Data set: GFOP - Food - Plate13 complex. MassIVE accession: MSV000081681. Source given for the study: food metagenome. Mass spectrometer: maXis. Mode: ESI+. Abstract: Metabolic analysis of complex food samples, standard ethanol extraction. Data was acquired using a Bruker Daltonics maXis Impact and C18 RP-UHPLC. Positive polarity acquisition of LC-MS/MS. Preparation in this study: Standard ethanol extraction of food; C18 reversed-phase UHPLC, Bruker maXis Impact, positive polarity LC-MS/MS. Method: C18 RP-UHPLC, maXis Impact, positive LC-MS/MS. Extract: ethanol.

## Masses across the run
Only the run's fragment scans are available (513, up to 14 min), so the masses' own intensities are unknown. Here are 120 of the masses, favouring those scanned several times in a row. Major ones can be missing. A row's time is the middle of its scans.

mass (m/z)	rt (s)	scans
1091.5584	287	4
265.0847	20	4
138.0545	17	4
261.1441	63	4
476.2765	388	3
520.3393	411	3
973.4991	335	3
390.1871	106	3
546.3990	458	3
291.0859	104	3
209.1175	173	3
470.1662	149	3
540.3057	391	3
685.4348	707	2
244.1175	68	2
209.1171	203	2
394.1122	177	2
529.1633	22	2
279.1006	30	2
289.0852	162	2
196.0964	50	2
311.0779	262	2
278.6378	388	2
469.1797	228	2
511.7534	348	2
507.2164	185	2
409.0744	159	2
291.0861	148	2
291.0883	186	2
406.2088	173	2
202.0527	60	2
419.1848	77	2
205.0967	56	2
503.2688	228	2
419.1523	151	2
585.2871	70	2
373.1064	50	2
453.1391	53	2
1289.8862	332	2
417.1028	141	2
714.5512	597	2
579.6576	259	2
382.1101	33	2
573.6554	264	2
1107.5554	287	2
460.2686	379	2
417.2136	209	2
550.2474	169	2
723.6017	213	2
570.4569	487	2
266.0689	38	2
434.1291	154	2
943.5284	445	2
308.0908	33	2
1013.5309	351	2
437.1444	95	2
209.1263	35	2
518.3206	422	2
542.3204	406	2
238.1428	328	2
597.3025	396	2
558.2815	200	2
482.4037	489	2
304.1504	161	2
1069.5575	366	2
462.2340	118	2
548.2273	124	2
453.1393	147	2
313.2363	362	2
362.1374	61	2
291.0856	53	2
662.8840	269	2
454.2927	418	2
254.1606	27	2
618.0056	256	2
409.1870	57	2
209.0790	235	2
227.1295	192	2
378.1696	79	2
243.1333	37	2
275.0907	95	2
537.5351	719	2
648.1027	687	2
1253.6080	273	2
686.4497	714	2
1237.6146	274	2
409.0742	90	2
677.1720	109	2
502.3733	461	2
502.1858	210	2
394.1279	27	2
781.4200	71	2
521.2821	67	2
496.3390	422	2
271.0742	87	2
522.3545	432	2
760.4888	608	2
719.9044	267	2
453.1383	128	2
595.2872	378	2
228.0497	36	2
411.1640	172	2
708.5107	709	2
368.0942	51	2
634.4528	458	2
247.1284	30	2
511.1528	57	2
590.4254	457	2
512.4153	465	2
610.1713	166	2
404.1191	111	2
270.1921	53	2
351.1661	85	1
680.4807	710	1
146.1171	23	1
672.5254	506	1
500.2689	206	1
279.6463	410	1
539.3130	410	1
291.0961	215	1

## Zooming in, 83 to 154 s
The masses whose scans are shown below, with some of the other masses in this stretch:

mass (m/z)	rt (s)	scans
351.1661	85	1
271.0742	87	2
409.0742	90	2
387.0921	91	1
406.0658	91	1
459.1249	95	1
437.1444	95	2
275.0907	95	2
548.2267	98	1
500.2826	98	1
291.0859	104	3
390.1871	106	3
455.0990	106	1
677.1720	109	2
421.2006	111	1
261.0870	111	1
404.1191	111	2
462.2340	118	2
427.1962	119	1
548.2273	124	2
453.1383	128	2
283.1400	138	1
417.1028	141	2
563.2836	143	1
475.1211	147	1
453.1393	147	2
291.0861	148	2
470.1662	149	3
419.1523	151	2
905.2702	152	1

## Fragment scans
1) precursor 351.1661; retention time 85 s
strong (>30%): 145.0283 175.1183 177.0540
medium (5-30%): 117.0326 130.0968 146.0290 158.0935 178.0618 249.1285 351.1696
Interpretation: Ion C16H23N4O5+, likely [M+H]+ of C16H22N4O5; structure open. Class: Carboxylic acids and derivatives.
Peak assignments: 117.0326: C8H5O+; 130.0968: C5H12N3O+; 145.0283: C9H5O2+; 175.1183: C6H15N4O2+ loss of C10H8O3; 177.0540: C10H9O3+ loss of C6H14N4O2; 351.1696: C16H23N4O5+ (precursor)
Candidates for C16H22N4O5 [M+H]+, with the chance of each: COc1cc(C=CC(=O)NC(CCCNC(=N)N)C(=O)O)ccc1O (in silico): 20%; COc1ccc(C=CC(=O)NC(CCCN=C(N)N)C(=O)O)cc1O: 6%; not listed: 74%

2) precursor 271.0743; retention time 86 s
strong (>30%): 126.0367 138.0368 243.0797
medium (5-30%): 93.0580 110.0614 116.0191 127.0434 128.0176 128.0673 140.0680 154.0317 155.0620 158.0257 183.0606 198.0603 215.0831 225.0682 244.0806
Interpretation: Ion C11H15N2O4S+, likely [M+H]+ of C11H14N2O4S; structure open.
Peak assignments: 93.0580: C6H7N+•; 126.0367: C6H8NS+ loss of C5H7NO4; 138.0368: C7H8NS+ loss of C4H7NO4; 154.0317: C7H8NOS+ loss of C4H7NO3; 158.0257: C6H8NO2S+ loss of C5H7NO2; 215.0831: C9H15N2O2S+ loss of C2O2; 225.0682: C10H13N2O2S+ loss of CH2O2; 243.0797: C10H15N2O3S+ loss of CO

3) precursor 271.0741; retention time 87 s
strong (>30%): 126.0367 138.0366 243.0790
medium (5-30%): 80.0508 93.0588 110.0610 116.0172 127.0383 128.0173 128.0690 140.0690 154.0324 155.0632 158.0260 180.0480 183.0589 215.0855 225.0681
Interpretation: Ion C11H15N2O4S+, likely [M+H]+ of C11H14N2O4S; structure open.
Peak assignments: 116.0172: C4H6NOS+ loss of C7H9NO3; 126.0367: C6H8NS+ loss of C5H7NO4; 128.0173: C5H6NOS+ loss of C6H9NO3; 138.0366: C7H8NS+ loss of C4H7NO4; 154.0324: C7H8NOS+ loss of C4H7NO3; 155.0632: C7H11N2S+ loss of C4H4O4; 158.0260: C6H8NO2S+ loss of C5H7NO2; 180.0480: C9H10NOS+ loss of C2H5NO3; 183.0589: C8H11N2OS+ loss of C3H4O3; 215.0855: C9H15N2O2S+ loss of C2O2; 225.0681: C10H13N2O2S+ loss of CH2O2; 243.0790: C10H15N2O3S+ loss of CO

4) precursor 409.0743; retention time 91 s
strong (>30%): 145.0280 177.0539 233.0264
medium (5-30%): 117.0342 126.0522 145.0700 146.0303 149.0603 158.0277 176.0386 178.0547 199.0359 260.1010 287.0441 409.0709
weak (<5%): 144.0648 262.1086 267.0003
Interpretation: [M+Na]+ of C16H18O11: O-Feruloylgalactaric acid, COc1cc(C=CC(=O)OC(C(=O)O)C(O)C(O)C(O)C(=O)O)ccc1O, or an isomer much like it. Class: Organooxygen compounds.
Peak assignments: 117.0342: C8H5O+; 145.0280: C9H5O2+; 149.0603: C9H9O2+; 177.0539: C10H9O3+; 199.0359: C10H8NaO3+; 233.0264: C6H10NaO8+ loss of C10H8O3; 409.0709: C16H18NaO11+ (precursor)
Candidates for C16H18O11 [M+Na]+, with the chance of each: O-Feruloylgalactaric acid, COc1cc(C=CC(=O)OC(C(=O)O)C(O)C(O)C(O)C(=O)O)ccc1O: 42%; not listed: 58%

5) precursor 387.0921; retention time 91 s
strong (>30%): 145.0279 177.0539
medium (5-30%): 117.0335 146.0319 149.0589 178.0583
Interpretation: Appears at about the same time as scan 4, and together they fit one molecule, C16H18O11, as [M+Na]+ there and [M+H]+ here. The ion is then C16H19O11+.
Peak assignments: 117.0335: C8H5O+; 145.0279: C9H5O2+; 149.0589: C9H9O2+; 177.0539: C10H9O3+

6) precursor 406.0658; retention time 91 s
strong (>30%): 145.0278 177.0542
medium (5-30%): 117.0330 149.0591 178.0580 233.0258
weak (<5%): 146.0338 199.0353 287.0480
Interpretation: Formula candidates: C15H15F3N3O5S+ 0.09. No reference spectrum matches.

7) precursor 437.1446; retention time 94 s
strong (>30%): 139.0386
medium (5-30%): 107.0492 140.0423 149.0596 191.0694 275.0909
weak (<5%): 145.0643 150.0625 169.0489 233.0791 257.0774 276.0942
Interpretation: C21H24O10, [M+H]+, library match (level 2). SMILES OCC1OC(Oc2cc(O)c3c(c2)OC(c2ccc(O)cc2)C(O)C3)C(O)C(O)C1O Stereochemistry is not determined. Belongs to Phenylpropanoids and polyketides / Flavonoids.
Peak assignments: 107.0492: C7H7O+; 139.0386: C7H7O3+; 145.0643: C10H9O+; 149.0596: C9H9O2+; 169.0489: C8H9O4+; 191.0694: C11H11O3+; 233.0791: C13H13O4+; 275.0909: C15H15O5+ loss of C6H10O5

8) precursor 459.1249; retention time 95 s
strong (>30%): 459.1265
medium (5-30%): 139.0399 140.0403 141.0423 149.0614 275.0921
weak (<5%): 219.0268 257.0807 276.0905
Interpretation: Elutes with scan 7, and the two masses fit one molecule, C21H24O10, as [M+H]+ there and [M+Na]+ here. The ion is then C21H24NaO10+.

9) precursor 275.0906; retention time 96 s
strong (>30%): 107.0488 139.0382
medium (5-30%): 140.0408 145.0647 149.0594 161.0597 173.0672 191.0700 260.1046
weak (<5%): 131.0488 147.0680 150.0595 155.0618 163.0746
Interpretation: [M+H]+, C15H14O5, Oc1ccc(C2Oc3cc(O)cc(O)c3CC2O)cc1, Afzelechin [level 2]. Belongs to Phenylpropanoids and polyketides / Flavonoids.
Peak assignments: 107.0488: C7H7O+ hydroxybenzyl; 139.0382: C7H7O3+ loss of C8H8O2; 145.0647: C10H9O+ loss of C5H6O4; 149.0594: C9H9O2+ loss of C6H6O3; 161.0597: C10H9O2+ loss of C5H6O3; 163.0746: C10H11O2+ loss of C5H4O3; 191.0700: C11H11O3+ loss of C4H4O2

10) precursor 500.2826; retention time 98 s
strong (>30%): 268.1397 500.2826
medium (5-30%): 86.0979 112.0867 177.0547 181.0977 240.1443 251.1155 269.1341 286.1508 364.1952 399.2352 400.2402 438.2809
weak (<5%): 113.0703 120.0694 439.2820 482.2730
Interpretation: Best ion formula, uncertain: C21H38N7O7+.
Peak assignments: 112.0867: C5H10N3+; 113.0703: C5H9N2O+; 177.0547: C10H9O3+; 181.0977: C9H13N2O2+; 286.1508: C11H20N5O4+; 399.2352: C17H31N6O5+ loss of C4H7NO2; 438.2809: C20H36N7O4+ loss of CH2O3; 482.2730: C21H36N7O6+ loss of H2O; 500.2826: C21H38N7O7+ (precursor)

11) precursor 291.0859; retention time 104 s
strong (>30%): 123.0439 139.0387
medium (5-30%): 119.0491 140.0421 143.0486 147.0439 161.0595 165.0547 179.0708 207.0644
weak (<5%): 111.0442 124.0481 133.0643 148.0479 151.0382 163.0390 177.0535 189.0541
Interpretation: Neutral formula C15H14O6 ([M+H]+); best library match epicatechin, SMILES c1c(O)cc(O)c2c1OC(c1ccc(O)c(O)c1)C(O)C2. Ambiguous: 3`,4,4`,5,7-Pentahydroxyflavan (Oc1cc(O)c2c(c1)OC(c1ccc(O)c(O)c1)CC2O) fits too. (Phenylpropanoids and polyketides / Flavonoids).
Peak assignments: 111.0442: C6H7O2+ loss of C9H8O4; 119.0491: C8H7O+ loss of C7H8O5; 123.0439: C7H7O2+ loss of C8H8O4; 133.0643: C9H9O+ loss of C6H6O5; 139.0387: C7H7O3+ loss of C8H8O3; 143.0486: C10H7O+ loss of C5H8O5; 147.0439: C9H7O2+ loss of C6H8O4; 151.0382: C8H7O3+ loss of C7H8O3; 161.0595: C10H9O2+ loss of C5H6O4; 163.0390: C9H7O3+ loss of C6H8O3; 165.0547: C9H9O3+ loss of C6H6O3; 177.0535: C10H9O3+ loss of C5H6O3; 179.0708: C10H11O3+ loss of C5H4O3; 189.0541: C11H9O3+ loss of C4H6O3; 207.0644: C11H11O4+ loss of C4H4O2

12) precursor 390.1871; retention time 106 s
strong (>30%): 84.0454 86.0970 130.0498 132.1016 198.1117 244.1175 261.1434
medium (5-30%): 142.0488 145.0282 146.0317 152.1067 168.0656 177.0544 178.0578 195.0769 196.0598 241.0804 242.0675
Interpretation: Ion C16H28N3O8+, likely [M+H]+ of C16H27N3O8; structure open. Class: Carboxylic acids and derivatives.
Peak assignments: 86.0970: C5H12N+; 130.0498: C5H8NO3+; 132.1016: C6H14NO2+; 142.0488: C6H8NO3+; 145.0282: C9H5O2+; 152.1067: C9H14NO+; 168.0656: C8H10NO3+; 177.0544: C10H9O3+; 195.0769: C9H11N2O3+ loss of C7H17NO5; 196.0598: C9H10NO4+ loss of C7H18N2O4; 198.1117: C10H16NO3+ loss of C6H12N2O5; 241.0804: C10H13N2O5+ loss of C6H15NO3; 242.0675: C13H10N2O3+•; 244.1175: C11H18NO5+ loss of C5H10N2O3; 261.1434: C11H21N2O5+ loss of C5H7NO3
Candidates for C16H27N3O8 [M+H]+, with the chance of each: CC(C)CC(NC(=O)CCC(NC(=O)CCC(N)C(=O)O)C(=O)O)C(=O)O (in silico): 19%; not listed: 81%

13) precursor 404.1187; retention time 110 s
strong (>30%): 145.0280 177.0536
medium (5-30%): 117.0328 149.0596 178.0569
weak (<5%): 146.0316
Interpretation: [M+NH4]+ of C16H18O11: O-Feruloylgalactaric acid, COc1cc(C=CC(=O)OC(C(=O)O)C(O)C(O)C(O)C(=O)O)ccc1O, or an isomer much like it. Class: Organooxygen compounds.
Peak assignments: 117.0328: C8H5O+; 145.0280: C9H5O2+; 149.0596: C9H9O2+; 177.0536: C10H9O3+
Candidates for C16H18O11 [M+NH4]+, with the chance of each: O-Feruloylgalactaric acid, COc1cc(C=CC(=O)OC(C(=O)O)C(O)C(O)C(O)C(=O)O)ccc1O: 41%; not listed: 59%

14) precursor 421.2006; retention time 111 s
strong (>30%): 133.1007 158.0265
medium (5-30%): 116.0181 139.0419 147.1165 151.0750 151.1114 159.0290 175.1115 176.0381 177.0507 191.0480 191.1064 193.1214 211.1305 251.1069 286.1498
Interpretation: Low-mass fragments fit 147.1165 C11H15+, 133.1007 C10H13+. No formula scored well. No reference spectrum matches.

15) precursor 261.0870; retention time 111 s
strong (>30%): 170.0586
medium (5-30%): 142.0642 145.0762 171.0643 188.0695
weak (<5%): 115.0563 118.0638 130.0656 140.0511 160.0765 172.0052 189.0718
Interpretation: [M+H]+ of C13H12N2O4; best candidate, uncertain: O=C(O)C1Cc2c([nH]c3ccccc23)C(C(=O)O)N1.
Peak assignments: 142.0642: C10H8N+ loss of C3H5NO4; 145.0762: C9H9N2+ loss of C4H4O4; 170.0586: C11H8NO+ loss of C2H5NO3; 188.0695: C11H10NO2+ loss of C2H3NO2
Candidates for C13H12N2O4 [M+H]+, with the chance of each: O=C(O)C1Cc2c([nH]c3ccccc23)C(C(=O)O)N1: 59%; not listed: 41%

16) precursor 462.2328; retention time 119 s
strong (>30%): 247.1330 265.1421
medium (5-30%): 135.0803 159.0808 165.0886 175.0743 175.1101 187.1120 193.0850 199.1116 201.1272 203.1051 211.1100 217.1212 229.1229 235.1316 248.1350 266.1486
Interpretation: Ion C21H36NO10+, likely [M+NH4]+ of C21H32O10; structure open. Class: Prenol lipids.
Peak assignments: 135.0803: C9H11O+; 159.0808: C11H11O+; 175.0743: C11H11O2+; 187.1120: C13H15O+; 193.0850: C11H13O3+; 199.1116: C14H15O+; 201.1272: C14H17O+; 203.1051: C13H15O2+; 211.1100: C15H15O+; 217.1212: C14H17O2+; 229.1229: C15H17O2+; 235.1316: C14H19O3+; 247.1330: C15H19O3+; 265.1421: C15H21O4+ loss of C6H15NO6
Candidates for C21H32O10 [M+NH4]+, with the chance of each: dihydrophaseic acid 4-O-glucoside, CC(C=CC1(O)C2(C)COC1(C)CC(OC1OC(CO)C(O)C(O)C1O)C2)=CC(=O)O: 27%; CC1C2(OC3OC(CO)C(O)C(O)C3O)CC34CC(=O)OC3(CC(O)C4C)C1(C)CO2: 5%; not listed: 68%

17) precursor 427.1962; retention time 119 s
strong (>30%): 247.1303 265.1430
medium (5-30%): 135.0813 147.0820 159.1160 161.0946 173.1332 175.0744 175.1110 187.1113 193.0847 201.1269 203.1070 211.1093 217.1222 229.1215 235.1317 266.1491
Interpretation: Elutes with scan 16, and together they fit one molecule, C21H32O10, as [M+NH4]+ there and [M+H-H2O]+ here. That would make the ion C21H31O9+.
Peak assignments: 135.0813: C9H11O+; 159.1160: C12H15+; 173.1332: C13H17+; 175.0744: C11H11O2+; 175.1110: C12H15O+; 187.1113: C13H15O+; 193.0847: C11H13O3+; 201.1269: C14H17O+; 203.1070: C13H15O2+; 217.1222: C14H17O2+; 229.1215: C15H17O2+ loss of C6H14O7; 235.1317: C14H19O3+ loss of C7H12O6; 265.1430: C15H21O4+ loss of C6H10O5

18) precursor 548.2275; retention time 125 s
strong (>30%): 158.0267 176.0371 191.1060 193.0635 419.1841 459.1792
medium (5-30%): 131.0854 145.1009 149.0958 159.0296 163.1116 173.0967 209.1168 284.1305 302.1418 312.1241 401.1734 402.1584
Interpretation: Losses from the precursor: C5H7NO3 to 419.1841. Low-mass fragments fit 145.1009 C11H13+, 131.0854 C10H11+. Formula candidates: C26H39NNaO8S+ 0.20. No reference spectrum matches.

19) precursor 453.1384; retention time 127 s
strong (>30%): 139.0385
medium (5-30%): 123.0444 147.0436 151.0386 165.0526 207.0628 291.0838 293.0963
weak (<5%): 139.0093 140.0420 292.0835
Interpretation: [M+H]+ of C21H24O11; a weak lead is Catechin 7-O-glucopyranoside, OCC1OC(Oc2cc(O)c3c(c2)OC(c2ccc(O)c(O)c2)C(O)C3)C(O)C(O)C1O or something close to it. Class: Flavonoids.
Peak assignments: 123.0444: C7H7O2+; 139.0385: C7H7O3+; 147.0436: C9H7O2+; 151.0386: C8H7O3+; 291.0838: C15H15O6+ loss of C6H10O5
Candidates for C21H24O11 [M+H]+, with the chance of each: Catechin 7-O-glucopyranoside, OCC1OC(Oc2cc(O)c3c(c2)OC(c2ccc(O)c(O)c2)C(O)C3)C(O)C(O)C1O: 42%; Catechin-5-O-glucoside, OCC1OC(Oc2cc(O)cc3c2CC(O)C(c2ccc(O)c(O)c2)O3)C(O)C(O)C1O: 17%; Catechin 4'-O-glucopyranoside, OCC1OC(Oc2ccc(C3Oc4cc(O)cc(O)c4CC3O)cc2O)C(O)C(O)C1O: 7%; Catechin 3'-glucoside, OCC1OC(Oc2cc(C3Oc4cc(O)cc(O)c4CC3O)ccc2O)C(O)C(O)C1O: 5%; not listed: 29%

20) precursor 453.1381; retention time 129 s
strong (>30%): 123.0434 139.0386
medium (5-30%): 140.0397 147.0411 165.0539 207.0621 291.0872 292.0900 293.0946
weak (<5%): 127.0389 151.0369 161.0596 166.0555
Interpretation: [M+H]+ of C21H24O11; a weak lead is Catechin 7-O-glucopyranoside, OCC1OC(Oc2cc(O)c3c(c2)OC(c2ccc(O)c(O)c2)C(O)C3)C(O)C(O)C1O or something close to it. Class: Flavonoids.
Peak assignments: 123.0434: C7H7O2+; 127.0389: C6H7O3+; 139.0386: C7H7O3+; 161.0596: C10H9O2+; 165.0539: C9H9O3+; 291.0872: C15H15O6+ loss of C6H10O5
Candidates for C21H24O11 [M+H]+, with the chance of each: Catechin 7-O-glucopyranoside, OCC1OC(Oc2cc(O)c3c(c2)OC(c2ccc(O)c(O)c2)C(O)C3)C(O)C(O)C1O: 42%; Catechin-5-O-glucoside, OCC1OC(Oc2cc(O)cc3c2CC(O)C(c2ccc(O)c(O)c2)O3)C(O)C(O)C1O: 17%; Catechin 4'-O-glucopyranoside, OCC1OC(Oc2ccc(C3Oc4cc(O)cc(O)c4CC3O)cc2O)C(O)C(O)C1O: 7%; Catechin 3'-glucoside, OCC1OC(Oc2cc(C3Oc4cc(O)cc(O)c4CC3O)ccc2O)C(O)C(O)C1O: 5%; not listed: 29%

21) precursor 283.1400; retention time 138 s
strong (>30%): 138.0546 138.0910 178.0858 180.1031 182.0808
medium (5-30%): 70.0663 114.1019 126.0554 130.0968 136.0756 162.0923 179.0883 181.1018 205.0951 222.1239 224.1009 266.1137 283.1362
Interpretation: Losses from the precursor: NH3 to 266.1137. Low-mass fragments fit 130.0968 C5H12N3O+, 126.0554 C6H8NO2+, 114.1019 C5H12N3+. No formula scored well. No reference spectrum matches.

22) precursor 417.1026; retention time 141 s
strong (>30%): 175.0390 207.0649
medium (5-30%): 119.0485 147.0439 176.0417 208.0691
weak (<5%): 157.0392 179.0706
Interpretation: Ion C17H21O12+, likely [M+H]+ of C17H20O12; structure open. Class: Organooxygen compounds.
Peak assignments: 119.0485: C8H7O+; 147.0439: C9H7O2+; 175.0390: C10H7O3+; 207.0649: C11H11O4+
Candidates for C17H20O12 [M+H]+, with the chance of each: 2-O-sinapoyl-glucaric acid, COc1cc(C=CC(=O)OC(C(=O)O)C(O)C(O)C(O)C(=O)O)cc(OC)c1O: 46%; not listed: 54%

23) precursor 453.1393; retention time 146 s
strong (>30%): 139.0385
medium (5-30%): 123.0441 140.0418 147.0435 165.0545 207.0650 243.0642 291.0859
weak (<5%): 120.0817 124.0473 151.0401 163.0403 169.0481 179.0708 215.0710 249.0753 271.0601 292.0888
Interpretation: [M+H]+ of C21H24O11; a weak lead is Catechin 7-O-glucopyranoside, OCC1OC(Oc2cc(O)c3c(c2)OC(c2ccc(O)c(O)c2)C(O)C3)C(O)C(O)C1O or something close to it. Class: Flavonoids.
Peak assignments: 123.0441: C7H7O2+; 139.0385: C7H7O3+; 147.0435: C9H7O2+; 165.0545: C9H9O3+; 179.0708: C10H11O3+; 207.0650: C11H11O4+; 243.0642: C14H11O4+; 271.0601: C15H11O5+ loss of C6H14O6; 291.0859: C15H15O6+ loss of C6H10O5
Candidates for C21H24O11 [M+H]+, with the chance of each: Catechin 7-O-glucopyranoside, OCC1OC(Oc2cc(O)c3c(c2)OC(c2ccc(O)c(O)c2)C(O)C3)C(O)C(O)C1O: 41%; Catechin-5-O-glucoside, OCC1OC(Oc2cc(O)cc3c2CC(O)C(c2ccc(O)c(O)c2)O3)C(O)C(O)C1O: 17%; Catechin 4'-O-glucopyranoside, OCC1OC(Oc2ccc(C3Oc4cc(O)cc(O)c4CC3O)cc2O)C(O)C(O)C1O: 7%; Catechin 3'-glucoside, OCC1OC(Oc2cc(C3Oc4cc(O)cc(O)c4CC3O)ccc2O)C(O)C(O)C1O: 5%; not listed: 30%

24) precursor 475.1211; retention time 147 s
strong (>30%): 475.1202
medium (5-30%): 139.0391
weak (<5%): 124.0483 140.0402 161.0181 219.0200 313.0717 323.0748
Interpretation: Elutes with scan 23, and the two masses fit one molecule, C21H24O11, as [M+H]+ there and [M+Na]+ here. From this scan alone: [M+Na]+ of C21H24O11; probably Catechin 3-O-glucose, OCC1OC(OC2Cc3c(O)cc(O)cc3OC2c2ccc(O)c(O)c2)C(O)C(O)C1O or a near isomer.
Peak assignments: 139.0391: C7H7O3+; 475.1202: C21H24NaO11+ (precursor)

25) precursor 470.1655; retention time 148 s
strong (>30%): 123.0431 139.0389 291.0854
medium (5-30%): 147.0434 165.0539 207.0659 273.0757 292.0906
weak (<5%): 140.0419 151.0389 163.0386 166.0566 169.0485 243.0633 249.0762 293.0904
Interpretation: Appears at about the same time as scan 24, and together they fit one molecule, C21H24O11, as [M+Na]+ there and [M+NH4]+ here. From this scan alone: [M+NH4]+ of C21H24O11; a weak lead is Catechin 7-O-glucopyranoside, OCC1OC(Oc2cc(O)c3c(c2)OC(c2ccc(O)c(O)c2)C(O)C3)C(O)C(O)C1O or something close to it. Class: Flavonoids.
Peak assignments: 123.0431: C7H7O2+; 139.0389: C7H7O3+; 147.0434: C9H7O2+; 165.0539: C9H9O3+; 207.0659: C11H11O4+; 243.0633: C14H11O4+; 273.0757: C15H13O5+ loss of C6H15NO6; 291.0854: C15H15O6+ loss of C6H13NO5
Candidates for C21H24O11 [M+NH4]+, with the chance of each: Catechin 7-O-glucopyranoside, OCC1OC(Oc2cc(O)c3c(c2)OC(c2ccc(O)c(O)c2)C(O)C3)C(O)C(O)C1O: 38%; Catechin 3-O-glucose, OCC1OC(OC2Cc3c(O)cc(O)cc3OC2c2ccc(O)c(O)c2)C(O)C(O)C1O: 11%; Catechin-5-O-glucoside, OCC1OC(Oc2cc(O)cc3c2CC(O)C(c2ccc(O)c(O)c2)O3)C(O)C(O)C1O: 10%; Catechin 3'-glucoside, OCC1OC(Oc2cc(C3Oc4cc(O)cc(O)c4CC3O)ccc2O)C(O)C(O)C1O: 4%; Catechin 4'-O-glucopyranoside, OCC1OC(Oc2ccc(C3Oc4cc(O)cc(O)c4CC3O)cc2O)C(O)C(O)C1O: 4%; not listed: 33%

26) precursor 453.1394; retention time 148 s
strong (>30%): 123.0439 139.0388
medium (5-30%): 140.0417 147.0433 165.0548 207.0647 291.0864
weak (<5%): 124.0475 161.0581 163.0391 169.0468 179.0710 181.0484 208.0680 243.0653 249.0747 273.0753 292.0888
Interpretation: Elutes with scan 24, and the two masses fit one molecule, C21H24O11, as [M+Na]+ there and [M+H]+ here. Going by this scan only: [M+H]+ of C21H24O11; a weak lead is Catechin 7-O-glucopyranoside, OCC1OC(Oc2cc(O)c3c(c2)OC(c2ccc(O)c(O)c2)C(O)C3)C(O)C(O)C1O or something close to it. Class: Flavonoids.
Peak assignments: 123.0439: C7H7O2+; 139.0388: C7H7O3+; 147.0433: C9H7O2+; 165.0548: C9H9O3+; 207.0647: C11H11O4+; 291.0864: C15H15O6+ loss of C6H10O5
Candidates for C21H24O11 [M+H]+, with the chance of each: Catechin 7-O-glucopyranoside, OCC1OC(Oc2cc(O)c3c(c2)OC(c2ccc(O)c(O)c2)C(O)C3)C(O)C(O)C1O: 42%; Catechin-5-O-glucoside, OCC1OC(Oc2cc(O)cc3c2CC(O)C(c2ccc(O)c(O)c2)O3)C(O)C(O)C1O: 17%; Catechin 4'-O-glucopyranoside, OCC1OC(Oc2ccc(C3Oc4cc(O)cc(O)c4CC3O)cc2O)C(O)C(O)C1O: 7%; Catechin 3'-glucoside, OCC1OC(Oc2cc(C3Oc4cc(O)cc(O)c4CC3O)ccc2O)C(O)C(O)C1O: 5%; not listed: 29%

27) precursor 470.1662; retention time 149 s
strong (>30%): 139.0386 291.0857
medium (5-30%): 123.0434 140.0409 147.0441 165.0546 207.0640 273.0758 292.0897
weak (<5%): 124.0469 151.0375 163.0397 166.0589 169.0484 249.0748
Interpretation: Comes out with scan 24, and together they fit one molecule, C21H24O11, as [M+Na]+ there and [M+NH4]+ here. Going by this scan only: [M+NH4]+ of C21H24O11; a weak lead is Catechin 7-O-glucopyranoside, OCC1OC(Oc2cc(O)c3c(c2)OC(c2ccc(O)c(O)c2)C(O)C3)C(O)C(O)C1O or something close to it. Class: Flavonoids.
Peak assignments: 123.0434: C7H7O2+; 139.0386: C7H7O3+; 147.0441: C9H7O2+; 165.0546: C9H9O3+; 207.0640: C11H11O4+; 273.0758: C15H13O5+ loss of C6H15NO6; 291.0857: C15H15O6+ loss of C6H13NO5
Candidates for C21H24O11 [M+NH4]+, with the chance of each: Catechin 7-O-glucopyranoside, OCC1OC(Oc2cc(O)c3c(c2)OC(c2ccc(O)c(O)c2)C(O)C3)C(O)C(O)C1O: 38%; Catechin 3-O-glucose, OCC1OC(OC2Cc3c(O)cc(O)cc3OC2c2ccc(O)c(O)c2)C(O)C(O)C1O: 11%; Catechin-5-O-glucoside, OCC1OC(Oc2cc(O)cc3c2CC(O)C(c2ccc(O)c(O)c2)O3)C(O)C(O)C1O: 10%; Catechin 3'-glucoside, OCC1OC(Oc2cc(C3Oc4cc(O)cc(O)c4CC3O)ccc2O)C(O)C(O)C1O: 4%; Catechin 4'-O-glucopyranoside, OCC1OC(Oc2ccc(C3Oc4cc(O)cc(O)c4CC3O)cc2O)C(O)C(O)C1O: 4%; not listed: 33%

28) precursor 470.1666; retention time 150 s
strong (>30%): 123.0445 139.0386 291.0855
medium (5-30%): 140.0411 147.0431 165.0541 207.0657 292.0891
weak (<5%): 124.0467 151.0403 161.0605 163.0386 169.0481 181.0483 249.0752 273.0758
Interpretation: Appears at about the same time as scan 24, and the two masses fit one molecule, C21H24O11, as [M+Na]+ there and [M+NH4]+ here. Without that clue: [M+NH4]+ of C21H24O11; a weak lead is Catechin 7-O-glucopyranoside, OCC1OC(Oc2cc(O)c3c(c2)OC(c2ccc(O)c(O)c2)C(O)C3)C(O)C(O)C1O or something close to it. Class: Flavonoids.
Peak assignments: 123.0445: C7H7O2+; 139.0386: C7H7O3+; 147.0431: C9H7O2+; 165.0541: C9H9O3+; 207.0657: C11H11O4+; 273.0758: C15H13O5+ loss of C6H15NO6; 291.0855: C15H15O6+ loss of C6H13NO5
Candidates for C21H24O11 [M+NH4]+, with the chance of each: Catechin 7-O-glucopyranoside, OCC1OC(Oc2cc(O)c3c(c2)OC(c2ccc(O)c(O)c2)C(O)C3)C(O)C(O)C1O: 38%; Catechin 3-O-glucose, OCC1OC(OC2Cc3c(O)cc(O)cc3OC2c2ccc(O)c(O)c2)C(O)C(O)C1O: 11%; Catechin-5-O-glucoside, OCC1OC(Oc2cc(O)cc3c2CC(O)C(c2ccc(O)c(O)c2)O3)C(O)C(O)C1O: 10%; Catechin 3'-glucoside, OCC1OC(Oc2cc(C3Oc4cc(O)cc(O)c4CC3O)ccc2O)C(O)C(O)C1O: 4%; Catechin 4'-O-glucopyranoside, OCC1OC(Oc2ccc(C3Oc4cc(O)cc(O)c4CC3O)cc2O)C(O)C(O)C1O: 4%; not listed: 33%

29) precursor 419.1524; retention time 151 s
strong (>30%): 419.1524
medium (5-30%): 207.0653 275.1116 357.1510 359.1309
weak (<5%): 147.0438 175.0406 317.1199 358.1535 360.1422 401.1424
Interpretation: Ion C16H28NaO11+, likely [M+Na]+ of C16H28O11; structure open.
Peak assignments: 147.0438: C9H7O2+; 207.0653: C11H11O4+; 317.1199: C12H22NaO8+ loss of C4H6O3; 357.1510: C15H26NaO8+ loss of CH2O3; 359.1309: C14H24NaO9+ loss of C2H4O2; 360.1422: C16H24O9+•; 401.1424: C16H26NaO10+ loss of H2O; 419.1524: C16H28NaO11+ (precursor)
Candidates for C16H28O11 [M+Na]+, with the chance of each: CC(O)C(C)OC1OC(COC(=O)CC(C)(O)CC(=O)O)C(O)C(O)C1O (in silico): 10%; not listed: 90%

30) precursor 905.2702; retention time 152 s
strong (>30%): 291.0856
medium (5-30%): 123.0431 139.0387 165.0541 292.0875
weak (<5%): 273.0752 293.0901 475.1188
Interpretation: Ion formula C42H49O22+; adduct and structure open. Class: Flavonoids.
Peak assignments: 123.0431: C7H7O2+; 139.0387: C7H7O3+; 165.0541: C9H9O3+; 291.0856: C15H15O6+

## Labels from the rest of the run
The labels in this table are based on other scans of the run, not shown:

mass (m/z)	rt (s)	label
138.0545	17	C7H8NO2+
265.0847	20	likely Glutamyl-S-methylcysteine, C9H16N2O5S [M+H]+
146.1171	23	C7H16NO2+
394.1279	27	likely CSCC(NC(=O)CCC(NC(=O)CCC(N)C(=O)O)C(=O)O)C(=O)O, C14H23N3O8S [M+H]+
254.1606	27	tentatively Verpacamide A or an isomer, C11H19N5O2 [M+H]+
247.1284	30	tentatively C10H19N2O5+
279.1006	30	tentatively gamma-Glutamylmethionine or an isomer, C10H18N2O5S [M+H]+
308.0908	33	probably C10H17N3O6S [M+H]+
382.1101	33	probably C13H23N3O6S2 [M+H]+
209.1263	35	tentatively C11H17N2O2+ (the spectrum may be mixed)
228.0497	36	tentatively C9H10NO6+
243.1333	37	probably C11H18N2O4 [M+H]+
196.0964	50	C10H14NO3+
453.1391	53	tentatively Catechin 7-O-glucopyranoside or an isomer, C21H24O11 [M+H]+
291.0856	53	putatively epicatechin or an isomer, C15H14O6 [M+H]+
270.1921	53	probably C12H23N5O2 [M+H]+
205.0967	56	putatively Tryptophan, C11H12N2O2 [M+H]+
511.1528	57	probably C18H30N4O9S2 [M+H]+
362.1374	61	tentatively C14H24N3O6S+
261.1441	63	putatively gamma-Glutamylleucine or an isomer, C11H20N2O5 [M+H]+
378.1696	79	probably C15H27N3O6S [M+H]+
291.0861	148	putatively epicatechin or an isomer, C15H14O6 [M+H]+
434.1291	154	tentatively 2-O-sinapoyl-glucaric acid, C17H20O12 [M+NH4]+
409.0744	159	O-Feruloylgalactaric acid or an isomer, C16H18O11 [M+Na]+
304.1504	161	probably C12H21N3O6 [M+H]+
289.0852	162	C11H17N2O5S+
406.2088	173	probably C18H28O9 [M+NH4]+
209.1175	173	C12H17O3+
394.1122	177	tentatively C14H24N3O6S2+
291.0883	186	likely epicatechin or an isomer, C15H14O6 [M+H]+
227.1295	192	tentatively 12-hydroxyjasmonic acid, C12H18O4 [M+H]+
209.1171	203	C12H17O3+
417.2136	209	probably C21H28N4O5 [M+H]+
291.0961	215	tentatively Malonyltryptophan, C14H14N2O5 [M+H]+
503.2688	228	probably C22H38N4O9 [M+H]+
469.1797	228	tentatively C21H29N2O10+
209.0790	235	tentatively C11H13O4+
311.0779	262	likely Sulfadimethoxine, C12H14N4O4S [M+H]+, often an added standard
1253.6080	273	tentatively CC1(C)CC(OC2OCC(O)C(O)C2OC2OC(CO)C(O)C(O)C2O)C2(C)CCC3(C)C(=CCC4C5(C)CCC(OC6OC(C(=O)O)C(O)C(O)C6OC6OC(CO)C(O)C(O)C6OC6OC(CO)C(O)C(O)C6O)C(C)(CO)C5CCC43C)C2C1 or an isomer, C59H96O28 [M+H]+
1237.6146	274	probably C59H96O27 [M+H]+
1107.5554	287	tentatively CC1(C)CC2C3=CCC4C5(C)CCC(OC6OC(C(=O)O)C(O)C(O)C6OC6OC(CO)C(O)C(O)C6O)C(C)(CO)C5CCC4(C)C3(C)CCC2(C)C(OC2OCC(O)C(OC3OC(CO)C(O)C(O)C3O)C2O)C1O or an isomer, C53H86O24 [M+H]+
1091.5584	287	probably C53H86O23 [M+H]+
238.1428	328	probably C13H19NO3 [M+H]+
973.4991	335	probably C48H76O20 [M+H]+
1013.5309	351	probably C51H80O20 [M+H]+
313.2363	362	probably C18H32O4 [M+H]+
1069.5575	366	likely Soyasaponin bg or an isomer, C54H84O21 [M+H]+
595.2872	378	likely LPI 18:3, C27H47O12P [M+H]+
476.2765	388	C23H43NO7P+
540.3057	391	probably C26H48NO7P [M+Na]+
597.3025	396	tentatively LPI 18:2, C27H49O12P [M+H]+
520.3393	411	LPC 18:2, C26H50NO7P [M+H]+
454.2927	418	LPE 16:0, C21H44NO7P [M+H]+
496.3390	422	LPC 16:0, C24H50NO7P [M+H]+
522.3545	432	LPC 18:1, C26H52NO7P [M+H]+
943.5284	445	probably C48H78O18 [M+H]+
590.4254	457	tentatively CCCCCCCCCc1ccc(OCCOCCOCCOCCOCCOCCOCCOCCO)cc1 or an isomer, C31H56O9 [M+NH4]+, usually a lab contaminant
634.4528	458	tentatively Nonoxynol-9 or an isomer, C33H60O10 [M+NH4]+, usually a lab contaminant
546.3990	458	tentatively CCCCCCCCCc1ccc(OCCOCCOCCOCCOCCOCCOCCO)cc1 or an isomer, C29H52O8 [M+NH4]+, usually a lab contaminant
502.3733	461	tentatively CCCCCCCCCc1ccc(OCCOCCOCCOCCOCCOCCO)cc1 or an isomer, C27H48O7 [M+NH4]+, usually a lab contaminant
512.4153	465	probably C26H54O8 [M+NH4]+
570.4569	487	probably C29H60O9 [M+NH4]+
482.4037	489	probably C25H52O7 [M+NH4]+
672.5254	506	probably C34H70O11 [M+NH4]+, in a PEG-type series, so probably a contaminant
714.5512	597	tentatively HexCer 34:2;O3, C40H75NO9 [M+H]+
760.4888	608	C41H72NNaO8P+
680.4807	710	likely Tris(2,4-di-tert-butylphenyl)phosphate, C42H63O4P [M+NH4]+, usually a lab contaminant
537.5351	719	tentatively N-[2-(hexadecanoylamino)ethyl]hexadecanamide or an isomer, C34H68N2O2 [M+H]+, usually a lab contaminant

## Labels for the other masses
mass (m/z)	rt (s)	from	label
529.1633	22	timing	probably [2M+H]+ of the molecule that gives 265.0847 (likely Glutamyl-S-methylcysteine)
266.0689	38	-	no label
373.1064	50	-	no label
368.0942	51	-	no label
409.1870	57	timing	probably [2M+H]+ of the molecule that gives 205.0967 (putatively Tryptophan)
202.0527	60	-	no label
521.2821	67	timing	probably [2M+H]+ of the molecule that gives 261.1441 (putatively gamma-Glutamylleucine or an isomer)
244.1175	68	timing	probably [M+H-NH3]+ of the molecule that gives 261.1441 (putatively gamma-Glutamylleucine or an isomer)
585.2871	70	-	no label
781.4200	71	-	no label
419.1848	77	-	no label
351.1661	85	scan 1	probably C16H22N4O5 [M+H]+
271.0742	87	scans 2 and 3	probably C11H14N2O4S [M+H]+
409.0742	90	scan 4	O-Feruloylgalactaric acid or an isomer, C16H18O11 [M+Na]+
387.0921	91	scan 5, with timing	probably [M+H]+ of the molecule that gives 409.0742 (O-Feruloylgalactaric acid or an isomer)
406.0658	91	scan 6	no label
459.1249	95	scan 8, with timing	probably [M+Na]+ of the molecule that gives 437.1444 (C21H24O10)
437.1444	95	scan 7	putatively OCC1OC(Oc2cc(O)c3c(c2)OC(c2ccc(O)cc2)C(O)C3)C(O)C(O)C1O or an isomer, C21H24O10 [M+H]+
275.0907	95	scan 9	putatively Afzelechin, C15H14O5 [M+H]+
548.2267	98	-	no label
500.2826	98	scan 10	tentatively C21H38N7O7+
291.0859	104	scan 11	putatively epicatechin or an isomer, C15H14O6 [M+H]+
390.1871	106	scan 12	probably C16H27N3O8 [M+H]+
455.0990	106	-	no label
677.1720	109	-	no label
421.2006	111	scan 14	no label
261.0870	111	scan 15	tentatively O=C(O)C1Cc2c([nH]c3ccccc23)C(C(=O)O)N1, C13H12N2O4 [M+H]+
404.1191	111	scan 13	O-Feruloylgalactaric acid or an isomer, C16H18O11 [M+NH4]+
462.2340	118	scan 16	probably C21H32O10 [M+NH4]+
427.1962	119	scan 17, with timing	probably [M+H-H2O]+ of the molecule that gives 462.2340 (C21H32O10)
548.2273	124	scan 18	no label
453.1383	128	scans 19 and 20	tentatively Catechin 7-O-glucopyranoside or an isomer, C21H24O11 [M+H]+
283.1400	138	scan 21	no label
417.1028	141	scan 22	probably C17H20O12 [M+H]+
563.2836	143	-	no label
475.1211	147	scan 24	likely Catechin 3-O-glucose or an isomer, C21H24O11 [M+Na]+
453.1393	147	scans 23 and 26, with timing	tentatively Catechin 7-O-glucopyranoside or an isomer, C21H24O11 [M+H]+, though it may just be [M+H]+ of the molecule that gives 475.1211 (likely Catechin 3-O-glucose or an isomer)
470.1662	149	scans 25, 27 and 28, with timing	tentatively Catechin 7-O-glucopyranoside or an isomer, C21H24O11 [M+NH4]+, though it may just be [M+NH4]+ of the molecule that gives 475.1211 (likely Catechin 3-O-glucose or an isomer)
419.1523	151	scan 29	probably C16H28O11 [M+Na]+
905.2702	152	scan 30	C42H49O22+
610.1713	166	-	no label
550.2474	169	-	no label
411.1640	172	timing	probably [M+Na]+ of the molecule that gives 406.2088 (C18H28O9)
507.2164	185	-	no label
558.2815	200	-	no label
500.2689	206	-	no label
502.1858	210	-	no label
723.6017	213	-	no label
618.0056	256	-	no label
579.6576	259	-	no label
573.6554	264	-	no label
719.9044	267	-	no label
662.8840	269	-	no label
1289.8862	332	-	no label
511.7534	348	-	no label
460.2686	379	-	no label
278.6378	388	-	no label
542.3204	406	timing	probably [M+Na]+ of the molecule that gives 520.3393 (LPC 18:2)
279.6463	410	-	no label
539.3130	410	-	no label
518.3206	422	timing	probably [M+Na]+ of the molecule that gives 496.3390 (LPC 16:0)
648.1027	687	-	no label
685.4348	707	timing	probably [M+Na]+ of the molecule that gives 680.4807 (likely Tris(2,4-di-tert-butylphenyl)phosphate), usually a lab contaminant
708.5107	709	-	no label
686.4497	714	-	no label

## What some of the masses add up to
- At 20 s, 2 masses probably come from one molecule, likely Glutamyl-S-methylcysteine (C9H16N2O5S): 265.0847 [M+H]+ and 529.1633 [2M+H]+.
- At 56 s, 2 masses probably come from one molecule, putatively Tryptophan (C11H12N2O2): 205.0967 [M+H]+ and 409.1870 [2M+H]+.
- At 63 s, 3 masses probably come from one molecule, putatively gamma-Glutamylleucine or an isomer (C11H20N2O5): 261.1441 [M+H]+, 521.2821 [2M+H]+ and 244.1175 [M+H-NH3]+.
- At 90 s, 2 masses probably come from one molecule, O-Feruloylgalactaric acid or an isomer (C16H18O11): 409.0742 [M+Na]+ and 387.0921 [M+H]+.
- At 95 s, 2 masses probably come from one molecule, putatively OCC1OC(Oc2cc(O)c3c(c2)OC(c2ccc(O)cc2)C(O)C3)C(O)C(O)C1O or an isomer (C21H24O10): 437.1444 [M+H]+ and 459.1249 [M+Na]+.
- At 118 s, 2 masses probably come from one molecule, C21H32O10: 462.2340 [M+NH4]+ and 427.1962 [M+H-H2O]+.
- At 173 s, 2 masses probably come from one molecule, C18H28O9: 406.2088 [M+NH4]+ and 411.1640 [M+Na]+.
- At 411 s, 2 masses probably come from one molecule, LPC 18:2 (C26H50NO7P): 520.3393 [M+H]+ and 542.3204 [M+Na]+.
- At 422 s, 2 masses probably come from one molecule, LPC 16:0 (C24H50NO7P): 496.3390 [M+H]+ and 518.3206 [M+Na]+.
- At 710 s, 2 masses probably come from one molecule, likely Tris(2,4-di-tert-butylphenyl)phosphate (C42H63O4P), usually a lab contaminant: 680.4807 [M+NH4]+ and 685.4348 [M+Na]+.